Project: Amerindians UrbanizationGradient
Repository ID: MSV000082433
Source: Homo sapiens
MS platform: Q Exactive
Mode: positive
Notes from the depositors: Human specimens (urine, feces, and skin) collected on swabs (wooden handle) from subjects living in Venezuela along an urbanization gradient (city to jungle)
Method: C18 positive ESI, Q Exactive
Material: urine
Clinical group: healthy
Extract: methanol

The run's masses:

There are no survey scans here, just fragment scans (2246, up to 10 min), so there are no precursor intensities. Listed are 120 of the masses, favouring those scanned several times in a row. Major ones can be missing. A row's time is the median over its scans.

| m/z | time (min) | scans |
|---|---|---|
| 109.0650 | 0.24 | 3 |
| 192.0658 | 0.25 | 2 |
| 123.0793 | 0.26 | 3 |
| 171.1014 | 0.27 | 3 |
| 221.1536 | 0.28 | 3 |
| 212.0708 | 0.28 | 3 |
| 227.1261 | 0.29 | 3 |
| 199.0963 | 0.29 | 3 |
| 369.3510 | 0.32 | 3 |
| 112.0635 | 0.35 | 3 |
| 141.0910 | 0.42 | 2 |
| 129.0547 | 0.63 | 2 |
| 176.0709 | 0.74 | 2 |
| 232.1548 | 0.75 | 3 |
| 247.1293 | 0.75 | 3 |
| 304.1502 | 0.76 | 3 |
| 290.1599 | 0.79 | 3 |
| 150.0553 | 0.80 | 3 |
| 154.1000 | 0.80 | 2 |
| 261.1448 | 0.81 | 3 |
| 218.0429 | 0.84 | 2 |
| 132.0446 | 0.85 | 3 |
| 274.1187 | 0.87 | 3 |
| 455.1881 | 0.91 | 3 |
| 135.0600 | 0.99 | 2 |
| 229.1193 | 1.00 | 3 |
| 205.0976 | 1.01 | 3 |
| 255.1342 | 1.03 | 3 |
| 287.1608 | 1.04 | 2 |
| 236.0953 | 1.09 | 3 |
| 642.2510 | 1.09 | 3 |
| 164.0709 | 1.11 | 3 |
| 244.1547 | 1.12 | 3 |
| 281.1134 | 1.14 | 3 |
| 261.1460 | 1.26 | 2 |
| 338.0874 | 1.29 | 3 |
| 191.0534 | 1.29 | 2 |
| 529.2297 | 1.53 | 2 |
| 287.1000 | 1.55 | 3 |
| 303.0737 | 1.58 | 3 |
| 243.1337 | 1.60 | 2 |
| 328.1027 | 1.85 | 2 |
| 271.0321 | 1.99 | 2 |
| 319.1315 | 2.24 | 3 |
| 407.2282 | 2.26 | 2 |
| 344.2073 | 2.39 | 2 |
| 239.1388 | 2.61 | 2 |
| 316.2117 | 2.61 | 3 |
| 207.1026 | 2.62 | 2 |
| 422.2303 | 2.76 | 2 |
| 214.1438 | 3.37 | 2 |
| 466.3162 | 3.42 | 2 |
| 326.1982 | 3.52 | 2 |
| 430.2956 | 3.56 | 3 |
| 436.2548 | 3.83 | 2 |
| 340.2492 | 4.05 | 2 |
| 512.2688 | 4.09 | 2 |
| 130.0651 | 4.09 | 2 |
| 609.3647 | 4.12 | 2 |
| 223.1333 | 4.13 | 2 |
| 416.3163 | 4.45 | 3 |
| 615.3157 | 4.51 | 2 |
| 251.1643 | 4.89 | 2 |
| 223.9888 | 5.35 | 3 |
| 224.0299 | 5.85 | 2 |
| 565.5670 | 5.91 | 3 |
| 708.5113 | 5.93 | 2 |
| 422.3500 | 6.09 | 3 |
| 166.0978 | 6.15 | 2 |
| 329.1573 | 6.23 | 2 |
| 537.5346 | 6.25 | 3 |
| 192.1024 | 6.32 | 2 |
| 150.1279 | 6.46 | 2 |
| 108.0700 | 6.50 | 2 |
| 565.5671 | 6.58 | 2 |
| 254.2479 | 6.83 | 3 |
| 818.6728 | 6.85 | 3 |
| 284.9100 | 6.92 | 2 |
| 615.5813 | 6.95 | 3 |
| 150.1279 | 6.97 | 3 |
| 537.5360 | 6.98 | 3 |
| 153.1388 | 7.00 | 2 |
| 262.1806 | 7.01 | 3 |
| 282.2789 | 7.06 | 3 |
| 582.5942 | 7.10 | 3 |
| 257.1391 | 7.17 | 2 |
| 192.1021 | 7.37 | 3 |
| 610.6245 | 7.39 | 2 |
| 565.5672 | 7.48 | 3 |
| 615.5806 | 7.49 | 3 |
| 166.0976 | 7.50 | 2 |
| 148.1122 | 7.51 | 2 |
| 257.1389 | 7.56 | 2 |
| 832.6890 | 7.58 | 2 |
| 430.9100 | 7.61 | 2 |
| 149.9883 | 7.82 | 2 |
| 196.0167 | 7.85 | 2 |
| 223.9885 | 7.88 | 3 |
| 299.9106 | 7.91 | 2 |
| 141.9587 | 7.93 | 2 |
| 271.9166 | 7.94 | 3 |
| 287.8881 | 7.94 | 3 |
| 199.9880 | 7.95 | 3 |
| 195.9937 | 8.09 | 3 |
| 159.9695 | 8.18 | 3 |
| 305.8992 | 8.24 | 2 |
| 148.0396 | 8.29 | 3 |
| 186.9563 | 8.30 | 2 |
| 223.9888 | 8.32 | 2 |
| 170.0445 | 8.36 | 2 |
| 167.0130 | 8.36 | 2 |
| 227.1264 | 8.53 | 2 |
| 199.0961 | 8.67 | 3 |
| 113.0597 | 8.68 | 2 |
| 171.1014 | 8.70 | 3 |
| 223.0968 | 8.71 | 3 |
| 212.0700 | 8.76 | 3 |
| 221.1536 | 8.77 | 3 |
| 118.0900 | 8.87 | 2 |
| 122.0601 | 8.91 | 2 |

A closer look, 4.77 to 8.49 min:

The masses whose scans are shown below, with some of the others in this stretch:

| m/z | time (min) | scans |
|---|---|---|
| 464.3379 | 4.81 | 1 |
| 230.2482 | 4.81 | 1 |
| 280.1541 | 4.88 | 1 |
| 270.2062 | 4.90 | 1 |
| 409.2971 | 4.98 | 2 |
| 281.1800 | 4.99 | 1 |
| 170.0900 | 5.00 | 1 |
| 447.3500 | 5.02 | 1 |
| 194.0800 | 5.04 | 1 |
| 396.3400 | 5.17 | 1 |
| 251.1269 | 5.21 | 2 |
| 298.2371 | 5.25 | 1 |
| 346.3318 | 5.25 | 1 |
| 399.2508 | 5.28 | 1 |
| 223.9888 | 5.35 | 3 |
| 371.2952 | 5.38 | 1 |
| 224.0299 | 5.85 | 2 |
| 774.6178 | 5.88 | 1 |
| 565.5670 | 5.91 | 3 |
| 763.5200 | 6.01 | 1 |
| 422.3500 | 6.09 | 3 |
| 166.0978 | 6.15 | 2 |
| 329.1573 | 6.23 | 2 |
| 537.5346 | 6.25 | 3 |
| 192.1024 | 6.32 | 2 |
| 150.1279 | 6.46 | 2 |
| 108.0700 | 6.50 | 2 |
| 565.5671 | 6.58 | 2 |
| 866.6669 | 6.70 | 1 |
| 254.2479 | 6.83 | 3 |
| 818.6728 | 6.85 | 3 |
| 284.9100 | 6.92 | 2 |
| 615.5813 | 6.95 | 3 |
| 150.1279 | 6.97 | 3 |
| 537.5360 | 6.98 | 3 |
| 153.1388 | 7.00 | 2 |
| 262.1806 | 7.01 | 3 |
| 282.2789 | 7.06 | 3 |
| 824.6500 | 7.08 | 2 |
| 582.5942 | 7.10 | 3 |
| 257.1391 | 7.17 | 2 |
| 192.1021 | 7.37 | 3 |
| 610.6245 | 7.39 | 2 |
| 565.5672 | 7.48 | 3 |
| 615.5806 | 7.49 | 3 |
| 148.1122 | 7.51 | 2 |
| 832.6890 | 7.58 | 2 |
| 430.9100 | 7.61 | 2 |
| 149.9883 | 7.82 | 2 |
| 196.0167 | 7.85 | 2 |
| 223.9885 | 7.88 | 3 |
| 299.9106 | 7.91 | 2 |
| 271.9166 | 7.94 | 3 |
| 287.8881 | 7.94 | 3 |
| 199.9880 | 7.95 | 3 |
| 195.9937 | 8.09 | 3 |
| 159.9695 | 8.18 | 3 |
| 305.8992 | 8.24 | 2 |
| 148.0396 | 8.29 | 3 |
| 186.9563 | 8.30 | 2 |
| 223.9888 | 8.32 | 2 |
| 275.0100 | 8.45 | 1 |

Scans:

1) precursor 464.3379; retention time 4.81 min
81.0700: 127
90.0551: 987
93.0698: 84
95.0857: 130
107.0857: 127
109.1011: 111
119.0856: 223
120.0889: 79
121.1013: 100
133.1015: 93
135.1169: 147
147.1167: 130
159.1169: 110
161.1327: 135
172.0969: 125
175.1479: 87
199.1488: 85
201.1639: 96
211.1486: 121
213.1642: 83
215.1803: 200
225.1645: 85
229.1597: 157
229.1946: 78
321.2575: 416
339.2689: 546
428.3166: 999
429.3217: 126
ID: C27H45NO5, seen as [M+H]+. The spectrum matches Ala-DCA, CC(NC(=O)CCC(C)C1CCC2C3CCC4CC(O)CCC4(C)C3CC(O)C12C)C(=O)O (MSI level 2). The isomer Alanine conjugated chenodeoxycholic acid (CC(NC(=O)CCC(C)C1CCC2C3C(O)CC4CC(O)CCC4(C)C3CCC12C)C(=O)O) fits about as well.
Fragment ions:
81.0700 C6H9+
90.0551 C3H8NO2+
93.0698 C7H9+
95.0857 C7H11+
107.0857 C8H11+
109.1011 C8H13+
119.0856 C9H11+
121.1013 C9H13+
133.1015 C10H13+
135.1169 C10H15+
147.1167 C11H15+
159.1169 C12H15+
161.1327 C12H17+
172.0969 C8H14NO3+
175.1479 C13H19+
199.1488 C15H19+
201.1639 C15H21+
211.1486 C16H19+
213.1642 C16H21+
215.1803 C16H23+
225.1645 C17H21+
229.1597 C16H21O+
229.1946 C17H25+
321.2575 C24H33+
339.2689 C24H35O+
428.3166 C27H42NO3+ (2 H2O lost)

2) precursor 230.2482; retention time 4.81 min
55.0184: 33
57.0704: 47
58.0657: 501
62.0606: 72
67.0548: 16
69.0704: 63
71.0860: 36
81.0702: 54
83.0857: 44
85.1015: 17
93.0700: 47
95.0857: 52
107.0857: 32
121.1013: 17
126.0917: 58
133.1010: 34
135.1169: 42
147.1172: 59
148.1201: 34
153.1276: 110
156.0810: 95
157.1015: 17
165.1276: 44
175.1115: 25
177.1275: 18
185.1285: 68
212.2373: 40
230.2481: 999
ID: Composition C14H32NO+; not identified further. Estimated probability 0.96.
Fragment ions:
57.0704 C4H9+ (C10H23NO lost)
58.0657 C3H8N+ (C11H24O lost)
62.0606 C2H8NO+ (C12H24 lost)
69.0704 C5H9+
71.0860 C5H11+ (C9H21NO lost)
81.0702 C6H9+
83.0857 C6H11+
95.0857 C7H11+
212.2373 C14H30N+ (H2O lost)
230.2481 precursor

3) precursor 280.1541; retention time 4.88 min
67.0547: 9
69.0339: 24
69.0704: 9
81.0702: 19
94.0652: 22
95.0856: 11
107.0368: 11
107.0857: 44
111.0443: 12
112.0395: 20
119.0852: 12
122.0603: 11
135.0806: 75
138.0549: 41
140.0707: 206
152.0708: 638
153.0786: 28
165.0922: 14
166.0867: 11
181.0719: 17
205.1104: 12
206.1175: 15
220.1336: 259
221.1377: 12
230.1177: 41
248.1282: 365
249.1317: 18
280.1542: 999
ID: Composition C15H22NO4+; not identified further. Estimated probability 0.97.
Fragment ions:
107.0857 C8H11+ (C7H11NO4 lost)
135.0806 C9H11O+ (C6H11NO3 lost)
138.0549 C7H8NO2+ (C8H14O2 lost)
140.0707 C7H10NO2+ (C8H12O2 lost)
152.0708 C8H10NO2+ (C7H12O2 lost)
220.1336 C13H18NO2+ (C2H4O2 lost)
230.1177 C14H16NO2+
248.1282 C14H18NO3+ (CH4O lost)
280.1542 precursor

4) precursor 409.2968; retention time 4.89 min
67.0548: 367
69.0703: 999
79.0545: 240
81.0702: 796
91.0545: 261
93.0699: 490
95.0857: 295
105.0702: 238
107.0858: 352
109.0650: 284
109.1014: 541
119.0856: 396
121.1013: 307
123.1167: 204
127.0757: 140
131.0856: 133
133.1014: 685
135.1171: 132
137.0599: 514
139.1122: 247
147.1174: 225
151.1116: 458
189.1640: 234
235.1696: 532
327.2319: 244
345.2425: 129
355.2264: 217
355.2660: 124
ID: Best ion formula, uncertain: C24H41O5+. Estimated probability 0.59.
Fragment ions:
67.0548 C5H7+
69.0703 C5H9+
79.0545 C6H7+
81.0702 C6H9+
91.0545 C7H7+
93.0699 C7H9+
95.0857 C7H11+
105.0702 C8H9+
107.0858 C8H11+
109.0650 C7H9O+
109.1014 C8H13+
119.0856 C9H11+
121.1013 C9H13+
123.1167 C9H15+
127.0757 C7H11O2+
131.0856 C10H11+
133.1014 C10H13+
135.1171 C10H15+
137.0599 C8H9O2+
139.1122 C9H15O+
147.1174 C11H15+
151.1116 C10H15O+
189.1640 C14H21+
235.1696 C15H23O2+ (C9H18O3 lost)
327.2319 C22H31O2+
345.2425 C22H33O3+

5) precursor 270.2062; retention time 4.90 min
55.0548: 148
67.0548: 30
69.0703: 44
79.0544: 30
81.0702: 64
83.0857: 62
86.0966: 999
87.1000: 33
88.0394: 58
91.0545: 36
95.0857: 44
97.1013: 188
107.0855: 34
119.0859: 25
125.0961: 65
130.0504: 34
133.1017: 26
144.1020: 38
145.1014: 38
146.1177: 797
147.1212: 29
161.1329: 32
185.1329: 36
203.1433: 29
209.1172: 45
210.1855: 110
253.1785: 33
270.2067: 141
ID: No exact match. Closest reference: FA 8:1 amide of leucine ([M+H]+ 256.1907), shifted by +14.0157 (+CH2). So [M+H]+ of C15H27NO3. Most simply one more CH2 (methylated form or homolog), position undetermined. The link is tentative.
Fragment ions:
55.0548 C4H7+
67.0548 C5H7+
69.0703 C5H9+
79.0544 C6H7+ (C9H21NO3 lost)
81.0702 C6H9+ (C9H19NO3 lost)
83.0857 C6H11+ (C9H17NO3 lost)
86.0966 C5H12N+ (C10H16O3 lost)
91.0545 C7H7+
95.0857 C7H11+ (C8H17NO3 lost)
97.1013 C7H13+ (C8H15NO3 lost)
107.0855 C8H11+ (C7H17NO3 lost)
119.0859 C9H11+
125.0961 C8H13O+ (C7H15NO2 lost)
133.1017 C10H13+
145.1014 C11H13+
146.1177 C7H16NO2+ (C8H12O lost)
161.1329 C12H17+
185.1329 C14H17+
203.1433 C14H19O+
210.1855 C13H24NO+ (C2H4O2 lost)
270.2067 precursor

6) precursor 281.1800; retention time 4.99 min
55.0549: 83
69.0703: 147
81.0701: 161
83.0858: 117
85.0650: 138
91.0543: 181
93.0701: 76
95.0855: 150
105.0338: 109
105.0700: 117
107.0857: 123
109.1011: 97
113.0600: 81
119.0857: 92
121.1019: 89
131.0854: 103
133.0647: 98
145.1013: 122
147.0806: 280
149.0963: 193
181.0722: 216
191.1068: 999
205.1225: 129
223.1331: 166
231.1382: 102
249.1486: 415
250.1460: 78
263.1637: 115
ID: By mass alone: 145.1013 C11H13+, 121.1019 C9H13+, 119.0857 C9H11+, 107.0857 C8H11+, 105.0700 C8H9+, 93.0701 C7H9+, 83.0858 C6H11+, 81.0701 C6H9+, 69.0703 C5H9+, 55.0549 C4H7+. No formula scored well. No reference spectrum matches.

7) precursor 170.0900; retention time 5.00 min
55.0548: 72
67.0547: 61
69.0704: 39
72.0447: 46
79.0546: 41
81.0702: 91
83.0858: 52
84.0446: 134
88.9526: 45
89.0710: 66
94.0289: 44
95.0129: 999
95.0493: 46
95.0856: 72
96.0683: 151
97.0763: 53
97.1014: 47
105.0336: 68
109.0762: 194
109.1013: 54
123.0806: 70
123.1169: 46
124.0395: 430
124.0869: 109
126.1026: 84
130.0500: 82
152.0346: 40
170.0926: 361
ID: C7H12N3O2+; most likely C7H11N3O2 as [M+H]+. No structure assigned. Estimated probability 0.88.
Fragment ions:
55.0548 C4H7+ (C3H5N3O2 lost)
67.0547 C5H7+ (C2H5N3O2 lost)
72.0447 C3H6NO+ (C4H6N2O lost)
79.0546 C6H7+ (CH5N3O2 lost)
81.0702 C6H9+ (CH3N3O2 lost)
83.0858 C6H11+ (CHN3O2 lost)
84.0446 C4H6NO+ (C3H6N2O lost)
89.0710 C3H9N2O+ (C4H3NO lost)
94.0289 C5H4NO+ (C2H8N2O lost)
95.0129 C5H3O2+ (C2H9N3 lost)
95.0493 C6H7O+ (CH5N3O lost)
97.0763 C5H9N2+ (C2H3NO2 lost)
109.0762 C6H9N2+ (CH3NO2 lost)
124.0395 C6H6NO2+ (CH6N2 lost)
124.0869 C6H10N3+ (CH2O2 lost)
126.1026 C6H12N3+ (CO2 lost)
170.0926 precursor

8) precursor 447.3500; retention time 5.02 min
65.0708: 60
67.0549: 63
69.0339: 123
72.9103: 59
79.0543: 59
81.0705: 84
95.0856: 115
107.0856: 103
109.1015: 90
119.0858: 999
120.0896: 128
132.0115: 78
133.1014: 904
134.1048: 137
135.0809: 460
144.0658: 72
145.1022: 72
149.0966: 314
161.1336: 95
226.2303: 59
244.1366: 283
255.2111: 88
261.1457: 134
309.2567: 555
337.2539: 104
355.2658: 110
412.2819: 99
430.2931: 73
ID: Best ion formula, uncertain: C28H47O4+. A better scan would help confirm this. Estimated probability 0.68.
Fragment ions:
67.0549 C5H7+
69.0339 C4H5O+
79.0543 C6H7+
81.0705 C6H9+
95.0856 C7H11+
107.0856 C8H11+
109.1015 C8H13+
119.0858 C9H11+
133.1014 C10H13+
135.0809 C9H11O+
145.1022 C11H13+
149.0966 C10H13O+
161.1336 C12H17+
255.2111 C19H27+ (C9H20O4 lost)
Possible structures for C28H46O4 [M+H]+ (probability):
C=C(CCC(C)C1CCC(C2CC3OC34CC(O)CCC4(C)C2=O)C1(C)CCO)C(C)C 0.06
CC(C)C(C)CCC(C)C1CCC(C2=CC(O)C3CC(O)CCC3(C)C2=O)C1(C)CC=O 0.04
something else 0.90

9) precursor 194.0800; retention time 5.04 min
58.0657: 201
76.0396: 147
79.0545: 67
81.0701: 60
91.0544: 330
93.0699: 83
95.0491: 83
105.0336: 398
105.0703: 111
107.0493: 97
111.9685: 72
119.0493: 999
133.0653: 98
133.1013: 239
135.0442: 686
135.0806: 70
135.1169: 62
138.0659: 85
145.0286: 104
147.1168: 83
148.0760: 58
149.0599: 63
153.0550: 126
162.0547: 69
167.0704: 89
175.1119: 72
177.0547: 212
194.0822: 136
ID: C10H12NO3+; most likely C10H11NO3 as [M+H]+. No structure assigned. Estimated probability 0.75.
Fragment ions:
58.0657 C3H8N+ (C7H4O3 lost)
76.0396 C2H6NO2+ (C8H6O lost)
79.0545 C6H7+ (C4H5NO3 lost)
81.0701 C6H9+ (C4H3NO3 lost)
91.0544 C7H7+ (C3H5NO3 lost)
93.0699 C7H9+ (C3H3NO3 lost)
95.0491 C6H7O+ (C4H5NO2 lost)
105.0336 C7H5O+ (C3H7NO2 lost)
105.0703 C8H9+ (C2H3NO3 lost)
107.0493 C7H7O+ (C3H5NO2 lost)
119.0493 C8H7O+ (C2H5NO2 lost)
133.0653 C9H9O+ (CH3NO2 lost)
135.0442 C8H7O2+ (C2H5NO lost)
135.0806 C9H11O+ (CHNO2 lost)
145.0286 C9H5O2+
148.0760 C9H10NO+ (CH2O2 lost)
149.0599 C9H9O2+ (CH3NO lost)
153.0550 C8H9O3+ (C2H3N lost)
162.0547 C9H8NO2+ (CH4O lost)
167.0704 C9H11O3+ (HCN lost)
177.0547 C10H9O3+ (NH3 lost)
194.0822 precursor

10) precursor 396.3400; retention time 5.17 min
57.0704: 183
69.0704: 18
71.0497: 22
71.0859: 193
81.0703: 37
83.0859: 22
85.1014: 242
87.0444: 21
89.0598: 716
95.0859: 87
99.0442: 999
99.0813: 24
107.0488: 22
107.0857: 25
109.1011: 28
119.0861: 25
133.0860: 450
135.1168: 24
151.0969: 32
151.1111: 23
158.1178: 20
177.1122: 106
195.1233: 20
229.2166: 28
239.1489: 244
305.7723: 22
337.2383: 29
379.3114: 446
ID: By mass alone: 95.0859 C7H11+, 89.0598 C4H9O2+, 85.1014 C6H13+, 71.0859 C5H11+, 57.0704 C4H9+. No formula scored well. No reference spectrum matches.

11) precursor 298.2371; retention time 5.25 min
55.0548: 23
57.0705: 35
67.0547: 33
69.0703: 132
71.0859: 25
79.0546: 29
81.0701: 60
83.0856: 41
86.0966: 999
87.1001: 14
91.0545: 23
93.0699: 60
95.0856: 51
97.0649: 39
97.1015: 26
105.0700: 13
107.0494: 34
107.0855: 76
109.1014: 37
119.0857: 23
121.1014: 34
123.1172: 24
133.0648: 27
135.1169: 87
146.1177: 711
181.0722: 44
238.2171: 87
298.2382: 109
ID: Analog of FA 10:1 amide of leucine; mass difference +14.0157, +CH2. So [M+H]+ of C17H31NO3. Most simply one more CH2 (methylated form or homolog), position undetermined.
Fragment ions:
55.0548 C4H7+
67.0547 C5H7+
69.0703 C5H9+
79.0546 C6H7+
81.0701 C6H9+
83.0856 C6H11+
86.0966 C5H12N+
93.0699 C7H9+
95.0856 C7H11+
97.0649 C6H9O+
97.1015 C7H13+
107.0855 C8H11+ (C9H21NO3 lost)
109.1014 C8H13+ (C9H19NO3 lost)
121.1014 C9H13+ (C8H19NO3 lost)
123.1172 C9H15+ (C8H17NO3 lost)
135.1169 C10H15+ (C7H17NO3 lost)
146.1177 C7H16NO2+ (C10H16O lost)
238.2171 C15H28NO+ (C2H4O2 lost)
298.2382 precursor

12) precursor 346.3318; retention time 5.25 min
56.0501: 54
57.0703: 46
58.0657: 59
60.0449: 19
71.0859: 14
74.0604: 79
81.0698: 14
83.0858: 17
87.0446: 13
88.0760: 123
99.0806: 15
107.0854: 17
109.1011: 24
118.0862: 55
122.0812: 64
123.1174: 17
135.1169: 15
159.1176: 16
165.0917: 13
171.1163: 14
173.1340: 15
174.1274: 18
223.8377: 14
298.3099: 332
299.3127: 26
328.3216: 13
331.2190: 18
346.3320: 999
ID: Composition C20H44NO3+; not identified further. Estimated probability 0.98. Class: Organonitrogen compounds.
Fragment ions:
56.0501 C3H6N+
57.0703 C4H9+
58.0657 C3H8N+
60.0449 C2H6NO+
71.0859 C5H11+
74.0604 C3H8NO+
81.0698 C6H9+
83.0858 C6H11+
87.0446 C4H7O2+
88.0760 C4H10NO+
99.0806 C6H11O+
107.0854 C8H11+
109.1011 C8H13+
118.0862 C5H12NO2+
122.0812 C4H12NO3+
123.1174 C9H15+
135.1169 C10H15+
298.3099 C19H40NO+ (CH4O2 lost)
328.3216 C20H42NO2+ (H2O lost)
346.3320 precursor

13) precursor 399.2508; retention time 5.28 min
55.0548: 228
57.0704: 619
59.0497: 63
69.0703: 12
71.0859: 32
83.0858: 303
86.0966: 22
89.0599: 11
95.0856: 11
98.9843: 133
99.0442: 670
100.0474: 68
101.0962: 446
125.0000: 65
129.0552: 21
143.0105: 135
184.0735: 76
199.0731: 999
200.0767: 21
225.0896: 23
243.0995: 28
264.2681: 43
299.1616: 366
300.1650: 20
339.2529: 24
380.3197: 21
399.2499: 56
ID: Composition C18H40O7P+; not identified further. Estimated probability 1.00. Class: Organic phosphoric acids and derivatives.
Fragment ions:
55.0548 C4H7+
57.0704 C4H9+
59.0497 C3H7O+
83.0858 C6H11+
98.9843 H4O4P+
99.0442 C5H7O2+
101.0962 C6H13O+
125.0000 C2H6O4P+
143.0105 C2H8O5P+
199.0731 C6H16O5P+
299.1616 C12H28O6P+ (C6H12O lost)
399.2499 precursor

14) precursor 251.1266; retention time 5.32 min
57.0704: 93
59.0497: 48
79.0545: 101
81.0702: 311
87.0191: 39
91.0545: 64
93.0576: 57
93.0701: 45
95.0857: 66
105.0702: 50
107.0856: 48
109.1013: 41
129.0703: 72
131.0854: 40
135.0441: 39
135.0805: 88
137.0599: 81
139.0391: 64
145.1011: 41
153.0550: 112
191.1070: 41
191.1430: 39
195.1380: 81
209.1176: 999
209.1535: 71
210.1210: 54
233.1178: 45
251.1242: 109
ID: Candidate ion formulas, none certain: C14H19O4+, score 0.86. Top candidate: [M+H]+ of C14H18O4. If C14H19O4+: peaks explained: 233.1178 C14H17O3+, 209.1176 C12H17O3+, 195.1380 C12H19O2+, 191.1070 C12H15O2+, 153.0550 C8H9O3+, 145.1011 C11H13+, 139.0391 C7H7O3+, 137.0599 C8H9O2+, 135.0805 C9H11O+, 131.0854 C10H11+, 129.0703 C10H9+, 109.1013 C8H13+, 107.0856 C8H11+, 105.0702 C8H9+, 95.0857 C7H11+, 93.0701 C7H9+, 91.0545 C7H7+, 81.0702 C6H9+, 79.0545 C6H7+, 59.0497 C3H7O+, 57.0704 C4H9+. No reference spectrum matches.

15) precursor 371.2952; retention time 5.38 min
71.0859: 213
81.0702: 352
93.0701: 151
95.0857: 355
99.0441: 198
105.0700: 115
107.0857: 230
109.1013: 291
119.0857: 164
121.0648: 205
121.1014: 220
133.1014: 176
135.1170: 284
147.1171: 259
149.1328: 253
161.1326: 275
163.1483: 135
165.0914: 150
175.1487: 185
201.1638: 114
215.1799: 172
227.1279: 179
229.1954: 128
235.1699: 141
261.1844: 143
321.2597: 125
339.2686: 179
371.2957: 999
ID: Composition C25H39O2+; not identified further. Estimated probability 1.00. Class: Steroids and steroid derivatives.
Fragment ions:
71.0859 C5H11+
81.0702 C6H9+
93.0701 C7H9+
95.0857 C7H11+
99.0441 C5H7O2+
105.0700 C8H9+
107.0857 C8H11+
109.1013 C8H13+
119.0857 C9H11+
121.0648 C8H9O+
121.1014 C9H13+
133.1014 C10H13+
135.1170 C10H15+
147.1171 C11H15+
149.1328 C11H17+
161.1326 C12H17+
163.1483 C12H19+
165.0914 C10H13O2+
175.1487 C13H19+ (C12H20O2 lost)
201.1638 C15H21+ (C10H18O2 lost)
215.1799 C16H23+ (C9H16O2 lost)
229.1954 C17H25+ (C8H14O2 lost)
235.1699 C15H23O2+ (C10H16 lost)
261.1844 C17H25O2+ (C8H14 lost)
321.2597 C24H33+
339.2686 C24H35O+ (CH4O lost)
371.2957 precursor

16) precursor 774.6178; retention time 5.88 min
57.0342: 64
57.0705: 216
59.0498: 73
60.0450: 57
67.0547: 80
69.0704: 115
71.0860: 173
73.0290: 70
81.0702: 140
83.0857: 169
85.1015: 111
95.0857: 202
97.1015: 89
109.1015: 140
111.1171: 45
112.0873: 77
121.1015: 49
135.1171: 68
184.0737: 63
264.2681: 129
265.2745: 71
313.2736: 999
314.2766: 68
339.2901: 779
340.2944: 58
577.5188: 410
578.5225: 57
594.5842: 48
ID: By mass alone: 135.1171 C10H15+, 109.1015 C8H13+, 97.1015 C7H13+, 95.0857 C7H11+, 85.1015 C6H13+, 83.0857 C6H11+, 81.0702 C6H9+, 73.0290 C3H5O2+, 71.0860 C5H11+, 69.0704 C5H9+, 67.0547 C5H7+, 60.0450 C2H6NO+, 59.0498 C3H7O+, 57.0705 C4H9+, 57.0342 C3H5O+. No formula scored well. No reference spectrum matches.

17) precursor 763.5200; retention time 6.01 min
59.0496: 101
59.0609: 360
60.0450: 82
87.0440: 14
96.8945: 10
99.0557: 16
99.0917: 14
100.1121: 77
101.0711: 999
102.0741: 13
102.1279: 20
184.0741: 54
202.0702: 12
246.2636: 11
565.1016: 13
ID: By mass alone: 101.0711 C4H9N2O+, 100.1121 C6H14N+, 60.0450 C2H6NO+, 59.0609 C2H7N2+, 59.0496 C3H7O+. No formula scored well. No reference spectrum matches.

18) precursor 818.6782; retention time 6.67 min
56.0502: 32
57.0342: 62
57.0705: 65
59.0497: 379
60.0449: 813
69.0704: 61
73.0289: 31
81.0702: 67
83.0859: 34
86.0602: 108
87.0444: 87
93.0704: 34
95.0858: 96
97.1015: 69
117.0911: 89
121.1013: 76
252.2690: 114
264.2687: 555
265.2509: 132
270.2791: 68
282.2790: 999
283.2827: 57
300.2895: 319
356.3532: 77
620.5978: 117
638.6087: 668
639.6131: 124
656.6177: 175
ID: C46H92NO10+; most likely C46H91NO10 as [M+H]+. No structure assigned. Estimated probability 0.96. Class: Sphingolipids.
Fragment ions:
57.0342 C3H5O+
57.0705 C4H9+
59.0497 C3H7O+
60.0449 C2H6NO+
69.0704 C5H9+
81.0702 C6H9+
86.0602 C4H8NO+
87.0444 C4H7O2+
95.0858 C7H11+
97.1015 C7H13+
117.0911 C6H13O2+
121.1013 C9H13+
252.2690 C17H34N+
264.2687 C18H34N+
270.2791 C17H36NO+
282.2790 C18H36NO+
300.2895 C18H38NO2+
356.3532 C22H46NO2+
620.5978 C40H78NO3+ (C6H14O7 lost)
638.6087 C40H80NO4+ (C6H12O6 lost)
656.6177 C40H82NO5+ (C6H10O5 lost)

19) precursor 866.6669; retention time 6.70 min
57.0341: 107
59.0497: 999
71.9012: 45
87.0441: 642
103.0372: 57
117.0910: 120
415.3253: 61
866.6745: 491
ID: By mass alone: 87.0441 C4H7O2+, 59.0497 C3H7O+, 57.0341 C3H5O+. No formula scored well. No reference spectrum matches.

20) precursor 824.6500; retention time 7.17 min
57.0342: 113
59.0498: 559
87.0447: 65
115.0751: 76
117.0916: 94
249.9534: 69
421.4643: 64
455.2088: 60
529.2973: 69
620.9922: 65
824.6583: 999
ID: By mass alone: 117.0916 C6H13O2+, 87.0447 C4H7O2+, 59.0498 C3H7O+, 57.0342 C3H5O+. No formula scored well. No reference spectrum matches.

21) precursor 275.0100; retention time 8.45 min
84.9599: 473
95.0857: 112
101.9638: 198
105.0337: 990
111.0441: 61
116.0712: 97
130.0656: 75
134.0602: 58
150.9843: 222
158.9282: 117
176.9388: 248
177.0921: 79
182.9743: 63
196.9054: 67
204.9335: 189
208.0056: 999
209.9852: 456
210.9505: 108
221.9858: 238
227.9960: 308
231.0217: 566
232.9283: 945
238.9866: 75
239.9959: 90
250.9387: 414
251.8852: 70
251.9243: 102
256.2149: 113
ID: Reads as metal adduct ion. Estimated probability 0.63.

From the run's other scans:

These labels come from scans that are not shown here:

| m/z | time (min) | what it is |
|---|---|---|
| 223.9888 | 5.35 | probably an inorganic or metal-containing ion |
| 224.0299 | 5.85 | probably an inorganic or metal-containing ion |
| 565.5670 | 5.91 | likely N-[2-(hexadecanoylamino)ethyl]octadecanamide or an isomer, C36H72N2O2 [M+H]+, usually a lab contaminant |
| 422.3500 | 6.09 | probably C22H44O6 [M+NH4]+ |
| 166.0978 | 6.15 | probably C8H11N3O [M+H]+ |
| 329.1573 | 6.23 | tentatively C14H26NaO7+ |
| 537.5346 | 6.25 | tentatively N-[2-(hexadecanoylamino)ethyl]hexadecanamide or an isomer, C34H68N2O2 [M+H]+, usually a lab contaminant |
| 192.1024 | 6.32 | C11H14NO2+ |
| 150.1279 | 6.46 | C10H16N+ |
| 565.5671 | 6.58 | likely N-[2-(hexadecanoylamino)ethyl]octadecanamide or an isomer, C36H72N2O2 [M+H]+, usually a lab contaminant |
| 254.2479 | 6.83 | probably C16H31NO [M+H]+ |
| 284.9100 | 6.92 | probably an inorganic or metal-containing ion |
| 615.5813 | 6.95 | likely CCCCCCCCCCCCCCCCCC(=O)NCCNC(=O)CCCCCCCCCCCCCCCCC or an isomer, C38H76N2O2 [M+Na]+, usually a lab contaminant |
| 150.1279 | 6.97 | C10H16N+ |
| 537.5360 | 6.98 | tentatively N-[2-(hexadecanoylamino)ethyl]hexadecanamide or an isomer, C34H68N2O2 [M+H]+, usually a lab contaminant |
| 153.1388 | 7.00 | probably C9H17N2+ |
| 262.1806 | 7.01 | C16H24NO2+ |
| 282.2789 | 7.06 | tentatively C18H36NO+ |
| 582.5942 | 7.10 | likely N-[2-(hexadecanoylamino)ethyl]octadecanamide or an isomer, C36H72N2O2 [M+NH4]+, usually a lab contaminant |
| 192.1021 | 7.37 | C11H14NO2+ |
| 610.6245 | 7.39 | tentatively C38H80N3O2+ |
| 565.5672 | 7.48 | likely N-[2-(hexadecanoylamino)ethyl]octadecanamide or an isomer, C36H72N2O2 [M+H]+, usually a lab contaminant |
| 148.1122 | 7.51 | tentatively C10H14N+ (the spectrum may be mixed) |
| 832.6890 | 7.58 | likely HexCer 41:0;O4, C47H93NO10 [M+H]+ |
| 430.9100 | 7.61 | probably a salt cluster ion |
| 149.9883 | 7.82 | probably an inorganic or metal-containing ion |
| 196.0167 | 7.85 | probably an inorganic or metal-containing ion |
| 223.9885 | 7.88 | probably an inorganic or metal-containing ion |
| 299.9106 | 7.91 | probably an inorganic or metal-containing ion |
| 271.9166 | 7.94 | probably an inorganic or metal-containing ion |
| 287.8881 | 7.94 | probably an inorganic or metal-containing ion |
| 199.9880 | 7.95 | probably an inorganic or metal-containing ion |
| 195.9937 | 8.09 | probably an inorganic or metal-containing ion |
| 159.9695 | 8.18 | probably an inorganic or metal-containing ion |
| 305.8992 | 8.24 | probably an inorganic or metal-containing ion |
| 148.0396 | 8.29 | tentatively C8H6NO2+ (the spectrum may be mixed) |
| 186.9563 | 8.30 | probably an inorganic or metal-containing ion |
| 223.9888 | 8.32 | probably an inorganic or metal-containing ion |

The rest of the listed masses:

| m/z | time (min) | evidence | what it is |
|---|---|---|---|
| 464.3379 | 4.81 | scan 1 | putatively Ala-DCA or an isomer, C27H45NO5 [M+H]+ |
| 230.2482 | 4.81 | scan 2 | C14H32NO+ |
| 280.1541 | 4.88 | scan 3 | C15H22NO4+ |
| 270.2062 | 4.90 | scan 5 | probably C15H27NO3 [M+H]+ |
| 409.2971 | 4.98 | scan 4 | tentatively C24H41O5+ |
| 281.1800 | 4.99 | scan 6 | unlabelled |
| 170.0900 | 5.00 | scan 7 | probably C7H11N3O2 [M+H]+ |
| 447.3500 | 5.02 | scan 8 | tentatively C28H47O4+ |
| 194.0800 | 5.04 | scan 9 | probably C10H11NO3 [M+H]+ |
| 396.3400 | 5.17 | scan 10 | unlabelled |
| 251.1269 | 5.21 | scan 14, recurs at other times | unlabelled (perhaps background, or a peak's tail) |
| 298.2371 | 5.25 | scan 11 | probably C17H31NO3 [M+H]+ |
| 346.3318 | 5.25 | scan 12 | C20H44NO3+ |
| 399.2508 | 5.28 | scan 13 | C18H40O7P+ |
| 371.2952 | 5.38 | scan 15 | C25H39O2+ |
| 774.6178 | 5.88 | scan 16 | unlabelled |
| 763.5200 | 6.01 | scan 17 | unlabelled |
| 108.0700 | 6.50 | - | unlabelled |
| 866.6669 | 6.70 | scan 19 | unlabelled |
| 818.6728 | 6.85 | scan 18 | probably C46H91NO10 [M+H]+ |
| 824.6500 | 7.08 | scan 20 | unlabelled |
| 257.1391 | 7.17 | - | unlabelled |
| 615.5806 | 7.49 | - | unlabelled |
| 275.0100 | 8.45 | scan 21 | probably a metal adduct ion |